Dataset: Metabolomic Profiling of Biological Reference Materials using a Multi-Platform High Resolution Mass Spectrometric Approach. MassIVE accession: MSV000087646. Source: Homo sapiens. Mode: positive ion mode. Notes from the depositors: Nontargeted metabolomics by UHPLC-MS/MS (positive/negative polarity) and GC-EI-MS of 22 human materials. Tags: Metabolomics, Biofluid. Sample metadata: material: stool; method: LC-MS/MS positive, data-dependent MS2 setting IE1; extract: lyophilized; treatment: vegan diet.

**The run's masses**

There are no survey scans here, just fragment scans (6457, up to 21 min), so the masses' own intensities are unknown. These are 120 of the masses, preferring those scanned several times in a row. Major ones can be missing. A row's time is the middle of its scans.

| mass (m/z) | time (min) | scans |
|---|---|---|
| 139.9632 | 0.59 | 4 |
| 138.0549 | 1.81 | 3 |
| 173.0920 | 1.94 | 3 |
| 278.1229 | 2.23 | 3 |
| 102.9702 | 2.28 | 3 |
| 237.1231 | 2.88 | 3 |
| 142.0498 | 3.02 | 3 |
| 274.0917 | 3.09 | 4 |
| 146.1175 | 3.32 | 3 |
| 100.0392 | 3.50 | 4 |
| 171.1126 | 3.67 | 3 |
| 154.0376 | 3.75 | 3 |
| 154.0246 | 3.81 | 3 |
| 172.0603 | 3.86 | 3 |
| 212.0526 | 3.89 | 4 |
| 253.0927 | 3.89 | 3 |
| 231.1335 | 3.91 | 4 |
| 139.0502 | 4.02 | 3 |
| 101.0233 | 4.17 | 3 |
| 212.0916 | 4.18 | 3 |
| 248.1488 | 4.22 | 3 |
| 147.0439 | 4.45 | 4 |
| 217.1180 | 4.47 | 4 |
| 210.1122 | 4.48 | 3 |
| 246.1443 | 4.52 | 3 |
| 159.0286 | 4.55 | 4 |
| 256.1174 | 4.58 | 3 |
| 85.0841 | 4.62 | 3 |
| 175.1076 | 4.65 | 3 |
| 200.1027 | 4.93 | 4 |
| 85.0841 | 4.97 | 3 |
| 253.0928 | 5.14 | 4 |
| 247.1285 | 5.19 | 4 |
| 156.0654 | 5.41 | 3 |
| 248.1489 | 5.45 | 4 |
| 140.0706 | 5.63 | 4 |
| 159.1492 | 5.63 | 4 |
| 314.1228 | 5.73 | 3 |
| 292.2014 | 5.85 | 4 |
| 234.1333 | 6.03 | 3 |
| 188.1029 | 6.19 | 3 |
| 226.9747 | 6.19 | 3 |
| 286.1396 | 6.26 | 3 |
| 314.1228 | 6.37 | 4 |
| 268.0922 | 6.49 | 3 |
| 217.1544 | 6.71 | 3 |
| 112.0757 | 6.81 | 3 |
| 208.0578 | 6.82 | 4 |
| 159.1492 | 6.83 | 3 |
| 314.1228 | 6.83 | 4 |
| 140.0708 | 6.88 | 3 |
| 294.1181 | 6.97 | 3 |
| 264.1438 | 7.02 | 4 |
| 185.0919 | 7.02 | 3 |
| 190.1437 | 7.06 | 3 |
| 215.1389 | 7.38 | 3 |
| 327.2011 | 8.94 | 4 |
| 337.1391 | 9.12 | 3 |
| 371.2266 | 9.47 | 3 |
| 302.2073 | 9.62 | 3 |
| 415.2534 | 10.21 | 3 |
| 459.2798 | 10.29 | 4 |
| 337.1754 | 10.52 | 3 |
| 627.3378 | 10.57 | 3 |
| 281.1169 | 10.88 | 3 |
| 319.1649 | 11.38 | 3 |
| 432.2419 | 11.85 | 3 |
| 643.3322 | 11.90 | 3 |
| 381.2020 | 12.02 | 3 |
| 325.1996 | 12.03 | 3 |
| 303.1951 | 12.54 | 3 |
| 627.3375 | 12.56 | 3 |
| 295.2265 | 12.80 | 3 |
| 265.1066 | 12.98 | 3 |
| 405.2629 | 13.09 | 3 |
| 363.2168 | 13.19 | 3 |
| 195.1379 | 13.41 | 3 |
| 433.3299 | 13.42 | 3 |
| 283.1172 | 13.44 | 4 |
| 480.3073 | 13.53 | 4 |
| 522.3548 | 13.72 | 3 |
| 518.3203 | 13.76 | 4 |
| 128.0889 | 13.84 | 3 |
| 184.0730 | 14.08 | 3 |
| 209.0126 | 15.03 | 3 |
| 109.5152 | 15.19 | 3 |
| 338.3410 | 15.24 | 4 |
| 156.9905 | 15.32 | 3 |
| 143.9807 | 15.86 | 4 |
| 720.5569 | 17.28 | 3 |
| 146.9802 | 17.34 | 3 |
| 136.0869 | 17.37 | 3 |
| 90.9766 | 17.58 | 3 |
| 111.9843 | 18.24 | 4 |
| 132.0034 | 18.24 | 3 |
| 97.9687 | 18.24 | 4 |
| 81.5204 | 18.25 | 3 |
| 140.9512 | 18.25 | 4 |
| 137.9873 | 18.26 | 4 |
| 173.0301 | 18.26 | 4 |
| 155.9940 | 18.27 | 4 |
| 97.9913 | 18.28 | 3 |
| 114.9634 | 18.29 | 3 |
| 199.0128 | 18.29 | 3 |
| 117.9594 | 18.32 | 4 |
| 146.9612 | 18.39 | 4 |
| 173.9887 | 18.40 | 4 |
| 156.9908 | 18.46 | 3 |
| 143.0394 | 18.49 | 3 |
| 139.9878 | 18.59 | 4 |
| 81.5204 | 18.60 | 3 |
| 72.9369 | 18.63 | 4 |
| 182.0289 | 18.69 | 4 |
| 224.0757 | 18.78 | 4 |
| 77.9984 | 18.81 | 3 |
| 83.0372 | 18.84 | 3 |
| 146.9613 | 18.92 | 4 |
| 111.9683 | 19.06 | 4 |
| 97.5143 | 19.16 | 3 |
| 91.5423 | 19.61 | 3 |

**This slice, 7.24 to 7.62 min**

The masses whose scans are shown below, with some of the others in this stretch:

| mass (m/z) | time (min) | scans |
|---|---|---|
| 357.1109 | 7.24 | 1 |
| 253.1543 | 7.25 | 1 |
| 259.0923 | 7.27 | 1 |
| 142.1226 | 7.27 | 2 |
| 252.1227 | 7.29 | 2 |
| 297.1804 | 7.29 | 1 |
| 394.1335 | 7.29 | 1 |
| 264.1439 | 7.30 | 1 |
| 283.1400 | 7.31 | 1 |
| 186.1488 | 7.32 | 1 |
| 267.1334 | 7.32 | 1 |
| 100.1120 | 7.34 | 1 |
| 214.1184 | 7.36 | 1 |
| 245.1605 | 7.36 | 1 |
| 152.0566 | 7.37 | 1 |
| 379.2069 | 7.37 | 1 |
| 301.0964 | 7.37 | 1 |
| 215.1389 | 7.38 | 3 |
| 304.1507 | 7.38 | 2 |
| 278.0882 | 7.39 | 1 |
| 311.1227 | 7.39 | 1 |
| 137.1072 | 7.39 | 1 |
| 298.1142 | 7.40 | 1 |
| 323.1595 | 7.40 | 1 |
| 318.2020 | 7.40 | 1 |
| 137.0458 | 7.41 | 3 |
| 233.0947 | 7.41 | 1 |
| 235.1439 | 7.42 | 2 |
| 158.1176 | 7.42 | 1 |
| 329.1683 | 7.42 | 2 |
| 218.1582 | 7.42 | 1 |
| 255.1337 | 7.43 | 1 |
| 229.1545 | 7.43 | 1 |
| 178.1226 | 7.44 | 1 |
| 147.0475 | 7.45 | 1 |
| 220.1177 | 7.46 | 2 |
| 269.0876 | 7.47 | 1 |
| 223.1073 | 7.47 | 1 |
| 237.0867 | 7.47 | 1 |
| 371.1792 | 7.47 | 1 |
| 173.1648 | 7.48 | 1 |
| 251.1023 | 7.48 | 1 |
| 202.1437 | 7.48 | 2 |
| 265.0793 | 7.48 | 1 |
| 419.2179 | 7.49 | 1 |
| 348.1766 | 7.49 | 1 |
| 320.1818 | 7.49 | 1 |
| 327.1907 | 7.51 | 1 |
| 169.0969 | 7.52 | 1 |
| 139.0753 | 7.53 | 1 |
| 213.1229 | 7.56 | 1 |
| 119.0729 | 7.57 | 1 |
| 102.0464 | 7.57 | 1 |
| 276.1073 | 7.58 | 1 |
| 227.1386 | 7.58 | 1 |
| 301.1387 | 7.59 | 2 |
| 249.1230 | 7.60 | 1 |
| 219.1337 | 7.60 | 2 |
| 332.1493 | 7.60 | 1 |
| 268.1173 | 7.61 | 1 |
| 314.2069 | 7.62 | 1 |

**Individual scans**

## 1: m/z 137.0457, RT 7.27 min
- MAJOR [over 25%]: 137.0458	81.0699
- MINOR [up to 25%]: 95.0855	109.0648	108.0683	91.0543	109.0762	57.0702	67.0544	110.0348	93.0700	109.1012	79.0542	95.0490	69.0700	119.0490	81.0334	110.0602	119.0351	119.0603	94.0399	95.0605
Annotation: Likely formula C5H4N4O ([M+H]+, ion C5H5N4O+).

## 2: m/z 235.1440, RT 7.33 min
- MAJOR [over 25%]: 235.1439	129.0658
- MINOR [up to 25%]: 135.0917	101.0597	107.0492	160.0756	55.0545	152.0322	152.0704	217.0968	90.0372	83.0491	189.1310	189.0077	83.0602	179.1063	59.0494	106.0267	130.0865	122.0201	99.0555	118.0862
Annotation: Tentative composition C13H19N2O2+. Another ion of the same compound would help confirm this. Confidence 0.87.
Assigned peaks:
m/z 55.0545 C4H7+
m/z 59.0494 C3H7O+
m/z 83.0491 C5H7O+
m/z 83.0602 C4H7N2+
m/z 101.0597 C5H9O2+
m/z 107.0492 C7H7O+
m/z 129.0658 C5H9N2O2+
m/z 135.0917 C8H11N2+
m/z 152.0704 C8H10NO2+ (loss of C5H9N)
m/z 160.0756 C10H10NO+ (loss of C3H9NO)
m/z 179.1063 C11H15O2+ (loss of C2H4N2)
m/z 235.1439 C13H19N2O2+ (precursor)

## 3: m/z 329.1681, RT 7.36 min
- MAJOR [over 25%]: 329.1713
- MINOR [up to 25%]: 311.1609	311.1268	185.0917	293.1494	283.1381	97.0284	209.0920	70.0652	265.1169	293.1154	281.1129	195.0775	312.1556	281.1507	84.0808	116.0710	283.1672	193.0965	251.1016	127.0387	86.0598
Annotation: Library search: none. Formula: undetermined. Fragments with one fitting formula: 127.0387 C6H7O3+, 116.0710 C5H10NO2+, 97.0284 C5H5O2+, 86.0598 C4H8NO+, 84.0808 C5H10N+, 70.0652 C4H8N+. Possible markers: 84.0808 (lysine or pipecolate immonium), 70.0652 (proline immonium).

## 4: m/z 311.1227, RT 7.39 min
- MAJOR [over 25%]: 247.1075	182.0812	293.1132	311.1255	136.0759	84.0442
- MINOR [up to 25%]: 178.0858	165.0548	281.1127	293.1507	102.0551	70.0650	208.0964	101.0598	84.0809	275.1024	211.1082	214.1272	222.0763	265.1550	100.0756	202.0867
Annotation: Formula C14H18N2O6, ion [M+H]+. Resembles alpha-Glutamyl-Tyrosine (O=C(O)CCC(N)C(O)=NC(Cc1ccc(O)cc1)C(=O)O) but not peak for peak; possibly an isomer.
Assigned peaks:
m/z 84.0442 C4H6NO+
m/z 102.0551 C4H8NO2+
m/z 136.0759 C8H10NO+
m/z 165.0548 C9H9O3+
m/z 182.0812 C9H12NO3+
m/z 202.0867 C12H12NO2+
m/z 247.1075 C13H15N2O3+ (loss of CH2O2 + H2O)
m/z 293.1132 C14H17N2O5+ (loss of H2O)
m/z 311.1255 C14H19N2O6+ (precursor)

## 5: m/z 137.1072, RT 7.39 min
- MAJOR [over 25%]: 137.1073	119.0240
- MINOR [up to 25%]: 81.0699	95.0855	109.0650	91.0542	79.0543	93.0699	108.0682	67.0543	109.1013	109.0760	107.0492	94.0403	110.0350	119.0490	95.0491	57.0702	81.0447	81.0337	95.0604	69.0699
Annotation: Composition C8H13N2+; not identified further. Confidence 0.99.
Assigned peaks:
m/z 57.0702 C4H9+ (loss of C4H4N2)
m/z 67.0543 C5H7+ (loss of C3H6N2)
m/z 79.0543 C6H7+ (loss of C2H6N2)
m/z 81.0699 C6H9+ (loss of C2H4N2)
m/z 91.0542 C7H7+ (loss of CH6N2)
m/z 93.0699 C7H9+ (loss of CH4N2)
m/z 95.0855 C7H11+ (loss of CH2N2)
m/z 109.0760 C6H9N2+ (loss of C2H4)
m/z 137.1073 C8H13N2+ (precursor)

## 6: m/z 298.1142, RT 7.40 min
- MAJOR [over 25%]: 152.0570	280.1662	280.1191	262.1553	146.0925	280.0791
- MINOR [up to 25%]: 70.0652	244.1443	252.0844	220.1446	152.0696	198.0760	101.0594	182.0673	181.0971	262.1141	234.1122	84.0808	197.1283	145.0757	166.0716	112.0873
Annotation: Tentative composition C11H16N5O5+. A better scan would help confirm this. Confidence 0.86.
Assigned peaks:
m/z 70.0652 C4H8N+
m/z 84.0808 C5H10N+
m/z 101.0594 C5H9O2+
m/z 112.0873 C5H10N3+
m/z 145.0757 C9H9N2+
m/z 146.0925 C5H12N3O2+
m/z 152.0570 C5H6N5O+
m/z 166.0716 C6H8N5O+
m/z 181.0971 C9H13N2O2+
m/z 182.0673 C6H8N5O2+
m/z 198.0760 C9H12NO4+
m/z 252.0844 C10H12N4O4+•
m/z 280.0791 C11H12N4O5+•

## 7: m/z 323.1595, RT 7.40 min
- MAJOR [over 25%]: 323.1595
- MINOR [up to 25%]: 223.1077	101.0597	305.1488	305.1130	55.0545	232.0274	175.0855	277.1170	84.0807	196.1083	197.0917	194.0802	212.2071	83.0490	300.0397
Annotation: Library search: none. Candidate ion formulas, none certain: C16H23N2O5+ 0.91. Top candidate: [M+H]+ of C16H22N2O5. If C16H23N2O5+: assigned product ions: 305.1488 C16H21N2O4+, 223.1077 C11H15N2O3+, 197.0917 C9H13N2O3+, 194.0802 C10H12NO3+, 175.0855 C10H11N2O+, 101.0597 C5H9O2+, 84.0807 C5H10N+, 83.0490 C5H7O+, 55.0545 C4H7+. Precursor loses H2O to 305.1488.

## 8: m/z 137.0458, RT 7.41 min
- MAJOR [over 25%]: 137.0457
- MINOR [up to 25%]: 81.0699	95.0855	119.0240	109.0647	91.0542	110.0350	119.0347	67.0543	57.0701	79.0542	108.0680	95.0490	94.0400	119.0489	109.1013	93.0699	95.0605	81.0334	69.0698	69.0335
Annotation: Likely formula C5H4N4O ([M+H]+, ion C5H5N4O+).

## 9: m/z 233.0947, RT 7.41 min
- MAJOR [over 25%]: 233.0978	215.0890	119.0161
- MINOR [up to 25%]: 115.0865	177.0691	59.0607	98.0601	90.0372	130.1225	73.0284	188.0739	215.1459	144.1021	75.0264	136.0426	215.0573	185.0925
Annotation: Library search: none. Formula: undetermined. Fragments with one fitting formula: 130.1225 C7H16NO+, 115.0865 C5H11N2O+, 98.0601 C5H8NO+, 59.0607 C2H7N2+.

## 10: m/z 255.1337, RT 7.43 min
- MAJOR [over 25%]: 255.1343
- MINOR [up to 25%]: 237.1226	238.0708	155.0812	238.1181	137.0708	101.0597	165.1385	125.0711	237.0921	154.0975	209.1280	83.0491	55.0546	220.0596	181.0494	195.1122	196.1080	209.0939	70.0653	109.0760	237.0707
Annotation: Likely formula C12H18N2O4 ([M+H]+, ion C12H19N2O4+). Confidence 0.81.
Assigned peaks:
m/z 55.0546 C4H7+
m/z 70.0653 C4H8N+
m/z 83.0491 C5H7O+
m/z 101.0597 C5H9O2+
m/z 109.0760 C6H9N2+
m/z 125.0711 C6H9N2O+
m/z 137.0708 C7H9N2O+
m/z 155.0812 C7H11N2O2+
m/z 165.1385 C10H17N2+ (loss of C2H2O4)
m/z 181.0494 C9H9O4+ (loss of C3H10N2)
m/z 195.1122 C10H15N2O2+ (loss of C2H4O2)
m/z 209.1280 C11H17N2O2+ (loss of CH2O2)
m/z 237.1226 C12H17N2O3+ (loss of H2O)
m/z 255.1343 C12H19N2O4+ (precursor)

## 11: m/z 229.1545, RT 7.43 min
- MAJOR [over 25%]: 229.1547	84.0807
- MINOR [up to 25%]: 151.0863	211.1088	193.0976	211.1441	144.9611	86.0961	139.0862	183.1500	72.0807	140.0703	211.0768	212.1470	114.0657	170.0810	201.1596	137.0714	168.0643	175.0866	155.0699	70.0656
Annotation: Likely formula C11H20N2O3 ([M+H]+, ion C11H21N2O3+). Confidence 0.82.
Assigned peaks:
m/z 72.0807 C4H10N+
m/z 84.0807 C5H10N+
m/z 86.0961 C5H12N+
m/z 139.0862 C7H11N2O+ (loss of C4H10O2)
m/z 140.0703 C7H10NO2+ (loss of C4H11NO)
m/z 151.0863 C8H11N2O+
m/z 170.0810 C8H12NO3+ (loss of C3H9N)
m/z 183.1500 C10H19N2O+ (loss of CH2O2)
m/z 201.1596 C10H21N2O2+ (loss of CO)
m/z 211.1441 C11H19N2O2+ (loss of H2O)
m/z 229.1547 C11H21N2O3+ (precursor)

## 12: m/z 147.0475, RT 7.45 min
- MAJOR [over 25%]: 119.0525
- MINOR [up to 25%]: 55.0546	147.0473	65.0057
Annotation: Composition C6H11O2S+; not identified further. Confidence 0.99.
Assigned peaks:
m/z 55.0546 C4H7+ (loss of C2H4O2S)
m/z 65.0057 CH5OS+ (loss of C5H6O)
m/z 119.0525 C5H11OS+ (loss of CO)
m/z 147.0473 C6H11O2S+ (precursor)

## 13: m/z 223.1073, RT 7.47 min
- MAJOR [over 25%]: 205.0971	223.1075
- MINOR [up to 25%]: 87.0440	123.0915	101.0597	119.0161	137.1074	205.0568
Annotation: Composition C11H15N2O3+; not identified further. Confidence 0.99.
Assigned peaks:
m/z 87.0440 C4H7O2+
m/z 101.0597 C5H9O2+
m/z 123.0915 C7H11N2+
m/z 205.0971 C11H13N2O2+ (loss of H2O)
m/z 223.1075 C11H15N2O3+ (precursor)

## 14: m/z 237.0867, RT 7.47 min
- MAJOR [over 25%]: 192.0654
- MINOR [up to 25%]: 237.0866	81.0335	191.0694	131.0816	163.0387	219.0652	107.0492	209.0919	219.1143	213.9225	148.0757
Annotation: Tentatively Formylkynurenine, NC(CC(=O)c1ccccc1NC=O)C(=O)O (C11H12N2O4, [M+H]+). Confidence 0.58. Likely class: Organooxygen compounds. A better scan would help confirm this.
Possible structures for C11H12N2O4 [M+H]+ (probability):
Formylkynurenine, NC(CC(=O)c1ccccc1NC=O)C(=O)O: 58%
4-(2-aminophenyl)-2-formamido-4-oxobutanoic acid, Nc1ccccc1C(=O)CC(NC=O)C(=O)O: 4%
none of these: 38%
Assigned peaks:
m/z 81.0335 C5H5O+
m/z 163.0387 C9H7O3+ (loss of C2H6N2O)
m/z 192.0654 C10H10NO3+ (loss of CH3NO)
m/z 237.0866 C11H13N2O4+ (precursor)

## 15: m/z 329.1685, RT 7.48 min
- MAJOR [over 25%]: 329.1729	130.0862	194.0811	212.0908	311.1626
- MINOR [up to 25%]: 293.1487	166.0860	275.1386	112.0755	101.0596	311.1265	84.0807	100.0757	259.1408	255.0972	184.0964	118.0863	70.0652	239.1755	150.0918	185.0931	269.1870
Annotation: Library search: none. Formula: undetermined. Precursor loses 2 H2O to 293.1487. Fragments with one fitting formula: 130.0862 C6H12NO2+, 118.0863 C5H12NO2+, 112.0755 C6H10NO+, 101.0596 C5H9O2+, 100.0757 C5H10NO+, 84.0807 C5H10N+, 70.0652 C4H8N+.

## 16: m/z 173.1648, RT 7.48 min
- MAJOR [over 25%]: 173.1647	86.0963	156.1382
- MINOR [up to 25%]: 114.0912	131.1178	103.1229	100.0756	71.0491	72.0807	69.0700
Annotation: Likely formula C9H20N2O ([M+H]+, ion C9H21N2O+). Confidence 0.98. Likely class: Carboximidic acids and derivatives.
Possible structures for C9H20N2O [M+H]+ (probability):
N-(5-aminopentyl)butanamide, CCCC(=O)NCCCCCN (in silico): 11%
N-(5-aminopentyl)-2-methylpropanamide, CC(C)C(=O)NCCCCCN: 5%
none of these: 84%
Assigned peaks:
m/z 71.0491 C4H7O+
m/z 86.0963 C5H12N+ (loss of C4H9NO)
m/z 100.0756 C5H10NO+ (loss of C4H11N)
m/z 103.1229 C5H15N2+ (loss of C4H6O)
m/z 114.0912 C6H12NO+ (loss of C3H9N)
m/z 131.1178 C6H15N2O+ (loss of C3H6)
m/z 156.1382 C9H18NO+ (loss of NH3)
m/z 173.1647 C9H21N2O+ (precursor)

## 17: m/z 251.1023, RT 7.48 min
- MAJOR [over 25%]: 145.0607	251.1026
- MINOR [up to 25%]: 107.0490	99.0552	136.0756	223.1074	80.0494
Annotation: Composition C12H15N2O4+; not identified further. Confidence 1.00.
Possible structures for C12H14N2O4 [M+H]+ (probability):
Cyclo-(D-seryl-tyrosyl), O=C1NC(Cc2ccc(O)cc2)C(=O)NC1CO: 21%
none of these: 79%
Assigned peaks:
m/z 99.0552 C4H7N2O+
m/z 107.0490 C7H7O+
m/z 136.0756 C8H10NO+
m/z 145.0607 C5H9N2O3+
m/z 223.1074 C11H15N2O3+ (loss of CO)
m/z 251.1026 C12H15N2O4+ (precursor)

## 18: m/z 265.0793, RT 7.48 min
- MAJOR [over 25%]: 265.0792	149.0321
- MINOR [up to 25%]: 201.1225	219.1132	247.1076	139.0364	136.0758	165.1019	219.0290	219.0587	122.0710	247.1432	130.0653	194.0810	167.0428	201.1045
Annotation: [M+Na]+ of C10H14N2O5, probably Thymidine, Cc1cn(C2CC(O)C(CO)O2)c(=O)[nH]c1=O. Confidence 0.71.
Possible structures for C10H14N2O5 [M+Na]+ (probability):
Thymidine, Cc1cn(C2CC(O)C(CO)O2)c(=O)[nH]c1=O: 71%
none of these: 29%
Assigned peaks:
m/z 136.0758 C8H10NO+
m/z 139.0364 C5H8NaO3+
m/z 149.0321 C5H6N2NaO2+
m/z 265.0792 C10H14N2NaO5+ (precursor)

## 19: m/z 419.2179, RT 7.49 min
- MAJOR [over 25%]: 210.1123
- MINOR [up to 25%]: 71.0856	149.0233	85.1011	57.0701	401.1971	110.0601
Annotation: Tentative composition C22H31N2O6+. Confidence 0.58.
Assigned peaks:
m/z 57.0701 C4H9+
m/z 71.0856 C5H11+
m/z 85.1011 C6H13+
m/z 110.0601 C6H8NO+
m/z 149.0233 C8H5O3+
m/z 210.1123 C11H16NO3+

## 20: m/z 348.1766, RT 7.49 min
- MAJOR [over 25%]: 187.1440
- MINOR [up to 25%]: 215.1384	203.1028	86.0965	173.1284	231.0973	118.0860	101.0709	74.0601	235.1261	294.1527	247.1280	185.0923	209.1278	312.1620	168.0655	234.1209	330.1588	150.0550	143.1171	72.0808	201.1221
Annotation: Likely formula C14H25N3O7 ([M+H]+, ion C14H26N3O7+). Confidence 0.94.
Assigned peaks:
m/z 74.0601 C3H8NO+
m/z 86.0965 C5H12N+
m/z 101.0709 C4H9N2O+
m/z 118.0860 C5H12NO2+
m/z 173.1284 C8H17N2O2+
m/z 185.0923 C8H13N2O3+
m/z 187.1440 C9H19N2O2+
m/z 203.1028 C8H15N2O4+
m/z 215.1384 C10H19N2O3+
m/z 231.0973 C9H15N2O5+
m/z 247.1280 C10H19N2O5+

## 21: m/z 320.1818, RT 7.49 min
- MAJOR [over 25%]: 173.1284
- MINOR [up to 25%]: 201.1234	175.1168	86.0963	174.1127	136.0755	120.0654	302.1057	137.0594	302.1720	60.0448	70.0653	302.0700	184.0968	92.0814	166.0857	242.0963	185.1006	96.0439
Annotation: Likely formula C13H25N3O6 ([M+H]+, ion C13H26N3O6+). Confidence 0.92.
Assigned peaks:
m/z 60.0448 C2H6NO+
m/z 86.0963 C5H12N+
m/z 120.0654 C4H10NO3+
m/z 136.0755 C8H10NO+
m/z 137.0594 C8H9O2+
m/z 173.1284 C8H17N2O2+
m/z 174.1127 C8H16NO3+
m/z 201.1234 C9H17N2O3+
m/z 302.1720 C13H24N3O5+ (loss of H2O)

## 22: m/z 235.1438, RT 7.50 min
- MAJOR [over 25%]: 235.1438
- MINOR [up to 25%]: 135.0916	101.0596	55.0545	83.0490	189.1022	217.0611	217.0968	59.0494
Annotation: Composition C13H19N2O2+; not identified further. Confidence 0.94.
Assigned peaks:
m/z 55.0545 C4H7+
m/z 83.0490 C5H7O+
m/z 101.0596 C5H9O2+
m/z 135.0916 C8H11N2+
m/z 189.1022 C11H13N2O+ (loss of C2H6O)
m/z 235.1438 C13H19N2O2+ (precursor)

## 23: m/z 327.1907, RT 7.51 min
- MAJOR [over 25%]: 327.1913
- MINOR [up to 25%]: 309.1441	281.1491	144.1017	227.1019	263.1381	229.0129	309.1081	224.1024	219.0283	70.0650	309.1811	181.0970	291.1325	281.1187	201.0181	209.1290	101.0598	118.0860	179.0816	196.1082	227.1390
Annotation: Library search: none. Formula: undetermined. Precursor loses H2O to 309.1811, C2H6O to 281.1491. Fragments with one fitting formula: 144.1017 C7H14NO2+, 118.0860 C5H12NO2+, 101.0598 C5H9O2+, 70.0650 C4H8N+.

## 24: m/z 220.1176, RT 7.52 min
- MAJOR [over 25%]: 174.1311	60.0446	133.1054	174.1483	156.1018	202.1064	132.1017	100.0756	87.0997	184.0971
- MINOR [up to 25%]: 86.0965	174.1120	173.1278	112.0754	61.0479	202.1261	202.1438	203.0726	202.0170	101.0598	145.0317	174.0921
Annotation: Likely formula C9H17NO5 ([M+H]+, ion C9H18NO5+). Confidence 0.93.
Assigned peaks:
m/z 60.0446 C2H6NO+
m/z 86.0965 C5H12N+
m/z 100.0756 C5H10NO+
m/z 101.0598 C5H9O2+
m/z 112.0754 C6H10NO+
m/z 132.1017 C6H14NO2+ (loss of C3H4O3)
m/z 156.1018 C8H14NO2+ (loss of CH2O2 + H2O)
m/z 174.1120 C8H16NO3+ (loss of CH2O2)
m/z 184.0971 C9H14NO3+ (loss of 2 H2O)
m/z 202.1064 C9H16NO4+ (loss of H2O)

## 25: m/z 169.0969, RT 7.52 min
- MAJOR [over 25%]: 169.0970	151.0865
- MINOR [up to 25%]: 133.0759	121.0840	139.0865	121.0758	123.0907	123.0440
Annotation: Composition C8H13N2O2+; not identified further. Confidence 1.00.
Assigned peaks:
m/z 121.0758 C7H9N2+ (loss of CH4O2)
m/z 133.0759 C8H9N2+ (loss of 2 H2O)
m/z 139.0865 C7H11N2O+ (loss of CH2O)
m/z 151.0865 C8H11N2O+ (loss of H2O)
m/z 169.0970 C8H13N2O2+ (precursor)

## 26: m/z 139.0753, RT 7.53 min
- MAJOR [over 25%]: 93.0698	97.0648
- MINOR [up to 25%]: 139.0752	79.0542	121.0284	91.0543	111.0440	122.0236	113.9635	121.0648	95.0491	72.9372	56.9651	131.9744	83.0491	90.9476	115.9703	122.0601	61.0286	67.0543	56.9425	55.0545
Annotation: Composition C8H11O2+; not identified further. A better scan would help confirm this. Confidence 0.98.
Assigned peaks:
m/z 79.0542 C6H7+ (loss of C2H4O2)
m/z 83.0491 C5H7O+ (loss of C3H4O)
m/z 91.0543 C7H7+ (loss of CH4O2)
m/z 93.0698 C7H9+ (loss of CH2O2)
m/z 95.0491 C6H7O+ (loss of C2H4O)
m/z 97.0648 C6H9O+ (loss of C2H2O)
m/z 111.0440 C6H7O2+ (loss of C2H4)
m/z 121.0648 C8H9O+ (loss of H2O)
m/z 139.0752 C8H11O2+ (precursor)

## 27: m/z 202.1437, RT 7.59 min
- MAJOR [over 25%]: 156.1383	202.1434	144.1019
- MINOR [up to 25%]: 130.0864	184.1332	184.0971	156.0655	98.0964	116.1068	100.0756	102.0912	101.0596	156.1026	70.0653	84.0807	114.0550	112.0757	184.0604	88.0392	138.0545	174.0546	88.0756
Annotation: Likely formula C10H19NO3 ([M+H]+, ion C10H20NO3+). Confidence 0.90.
Possible structures for C10H19NO3 [M+H]+ (probability):
CCC(C)C(NCCC(C)=O)C(=O)O (in silico): 5%
CC(=O)CC(C)NC(C(=O)O)C(C)C: 5%
CC(=O)CCNC(CC(C)C)C(=O)O (in silico): 4%
none of these: 86%
Assigned peaks:
m/z 70.0653 C4H8N+
m/z 84.0807 C5H10N+
m/z 88.0392 C3H6NO2+
m/z 98.0964 C6H12N+
m/z 100.0756 C5H10NO+
m/z 101.0596 C5H9O2+
m/z 102.0912 C5H12NO+
m/z 112.0757 C6H10NO+ (loss of C4H10O2)
m/z 114.0550 C5H8NO2+ (loss of C5H12O)
m/z 116.1068 C6H14NO+ (loss of C4H6O2)
m/z 130.0864 C6H12NO2+ (loss of C4H8O)
m/z 144.1019 C7H14NO2+ (loss of C3H6O)
m/z 156.1026 C8H14NO2+ (loss of C2H6O)
m/z 156.1383 C9H18NO+ (loss of CH2O2)
m/z 184.1332 C10H18NO2+ (loss of H2O)
m/z 202.1434 C10H20NO3+ (precursor)

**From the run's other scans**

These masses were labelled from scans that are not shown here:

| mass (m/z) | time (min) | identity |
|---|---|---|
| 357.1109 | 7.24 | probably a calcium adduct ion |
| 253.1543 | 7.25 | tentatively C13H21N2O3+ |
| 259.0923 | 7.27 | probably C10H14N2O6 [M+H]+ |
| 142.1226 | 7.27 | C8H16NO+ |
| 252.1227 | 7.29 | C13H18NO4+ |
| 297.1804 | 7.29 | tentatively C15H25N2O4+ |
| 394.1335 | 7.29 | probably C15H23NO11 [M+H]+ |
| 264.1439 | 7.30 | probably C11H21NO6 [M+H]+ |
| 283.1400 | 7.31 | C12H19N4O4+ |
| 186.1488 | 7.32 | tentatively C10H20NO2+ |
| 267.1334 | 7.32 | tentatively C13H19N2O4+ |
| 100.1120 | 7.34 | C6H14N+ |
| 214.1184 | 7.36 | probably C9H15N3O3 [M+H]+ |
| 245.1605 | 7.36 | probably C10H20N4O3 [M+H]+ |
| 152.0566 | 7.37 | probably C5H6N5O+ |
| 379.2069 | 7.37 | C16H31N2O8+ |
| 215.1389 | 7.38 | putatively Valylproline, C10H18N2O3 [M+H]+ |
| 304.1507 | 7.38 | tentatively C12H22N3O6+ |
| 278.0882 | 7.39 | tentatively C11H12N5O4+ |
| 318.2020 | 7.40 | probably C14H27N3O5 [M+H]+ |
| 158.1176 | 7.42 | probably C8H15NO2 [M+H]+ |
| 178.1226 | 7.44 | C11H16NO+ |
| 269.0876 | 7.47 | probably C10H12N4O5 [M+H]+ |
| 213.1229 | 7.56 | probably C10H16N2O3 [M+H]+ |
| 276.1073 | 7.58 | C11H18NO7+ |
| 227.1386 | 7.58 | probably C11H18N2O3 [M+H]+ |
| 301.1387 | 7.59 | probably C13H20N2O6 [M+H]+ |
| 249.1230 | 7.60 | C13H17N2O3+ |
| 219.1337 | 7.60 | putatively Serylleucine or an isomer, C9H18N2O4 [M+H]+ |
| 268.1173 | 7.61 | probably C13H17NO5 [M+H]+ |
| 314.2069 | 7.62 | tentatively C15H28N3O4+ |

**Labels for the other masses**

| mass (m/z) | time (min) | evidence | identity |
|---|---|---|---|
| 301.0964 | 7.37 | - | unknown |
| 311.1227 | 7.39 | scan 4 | tentatively alpha-Glutamyl-Tyrosine or an isomer, C14H18N2O6 [M+H]+ |
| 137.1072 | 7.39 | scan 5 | C8H13N2+ |
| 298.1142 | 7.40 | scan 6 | tentatively C11H16N5O5+ |
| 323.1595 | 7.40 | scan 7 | unknown |
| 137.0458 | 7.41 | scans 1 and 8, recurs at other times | probably C5H4N4O [M+H]+ (perhaps background, or a peak's tail) |
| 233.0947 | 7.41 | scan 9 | unknown |
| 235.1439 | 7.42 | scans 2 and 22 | tentatively C13H19N2O2+ |
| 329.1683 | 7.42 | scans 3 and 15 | unknown |
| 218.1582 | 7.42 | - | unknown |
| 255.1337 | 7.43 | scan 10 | probably C12H18N2O4 [M+H]+ |
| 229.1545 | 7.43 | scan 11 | probably C11H20N2O3 [M+H]+ |
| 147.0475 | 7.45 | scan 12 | C6H11O2S+ |
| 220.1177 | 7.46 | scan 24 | probably C9H17NO5 [M+H]+ |
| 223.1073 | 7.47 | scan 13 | C11H15N2O3+ |
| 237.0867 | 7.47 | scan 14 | tentatively Formylkynurenine, C11H12N2O4 [M+H]+ |
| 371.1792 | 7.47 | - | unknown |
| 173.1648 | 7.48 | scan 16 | probably C9H20N2O [M+H]+ |
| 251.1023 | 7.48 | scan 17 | C12H15N2O4+ |
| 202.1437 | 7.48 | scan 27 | probably C10H19NO3 [M+H]+ |
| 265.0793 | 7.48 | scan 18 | likely Thymidine, C10H14N2O5 [M+Na]+ |
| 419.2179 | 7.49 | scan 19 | tentatively C22H31N2O6+ |
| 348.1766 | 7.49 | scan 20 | probably C14H25N3O7 [M+H]+ |
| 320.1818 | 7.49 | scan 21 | probably C13H25N3O6 [M+H]+ |
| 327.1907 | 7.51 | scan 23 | unknown |
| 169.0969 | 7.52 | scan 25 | C8H13N2O2+ |
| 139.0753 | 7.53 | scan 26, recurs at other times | probably C8H11O2+ (perhaps background, or a peak's tail) |
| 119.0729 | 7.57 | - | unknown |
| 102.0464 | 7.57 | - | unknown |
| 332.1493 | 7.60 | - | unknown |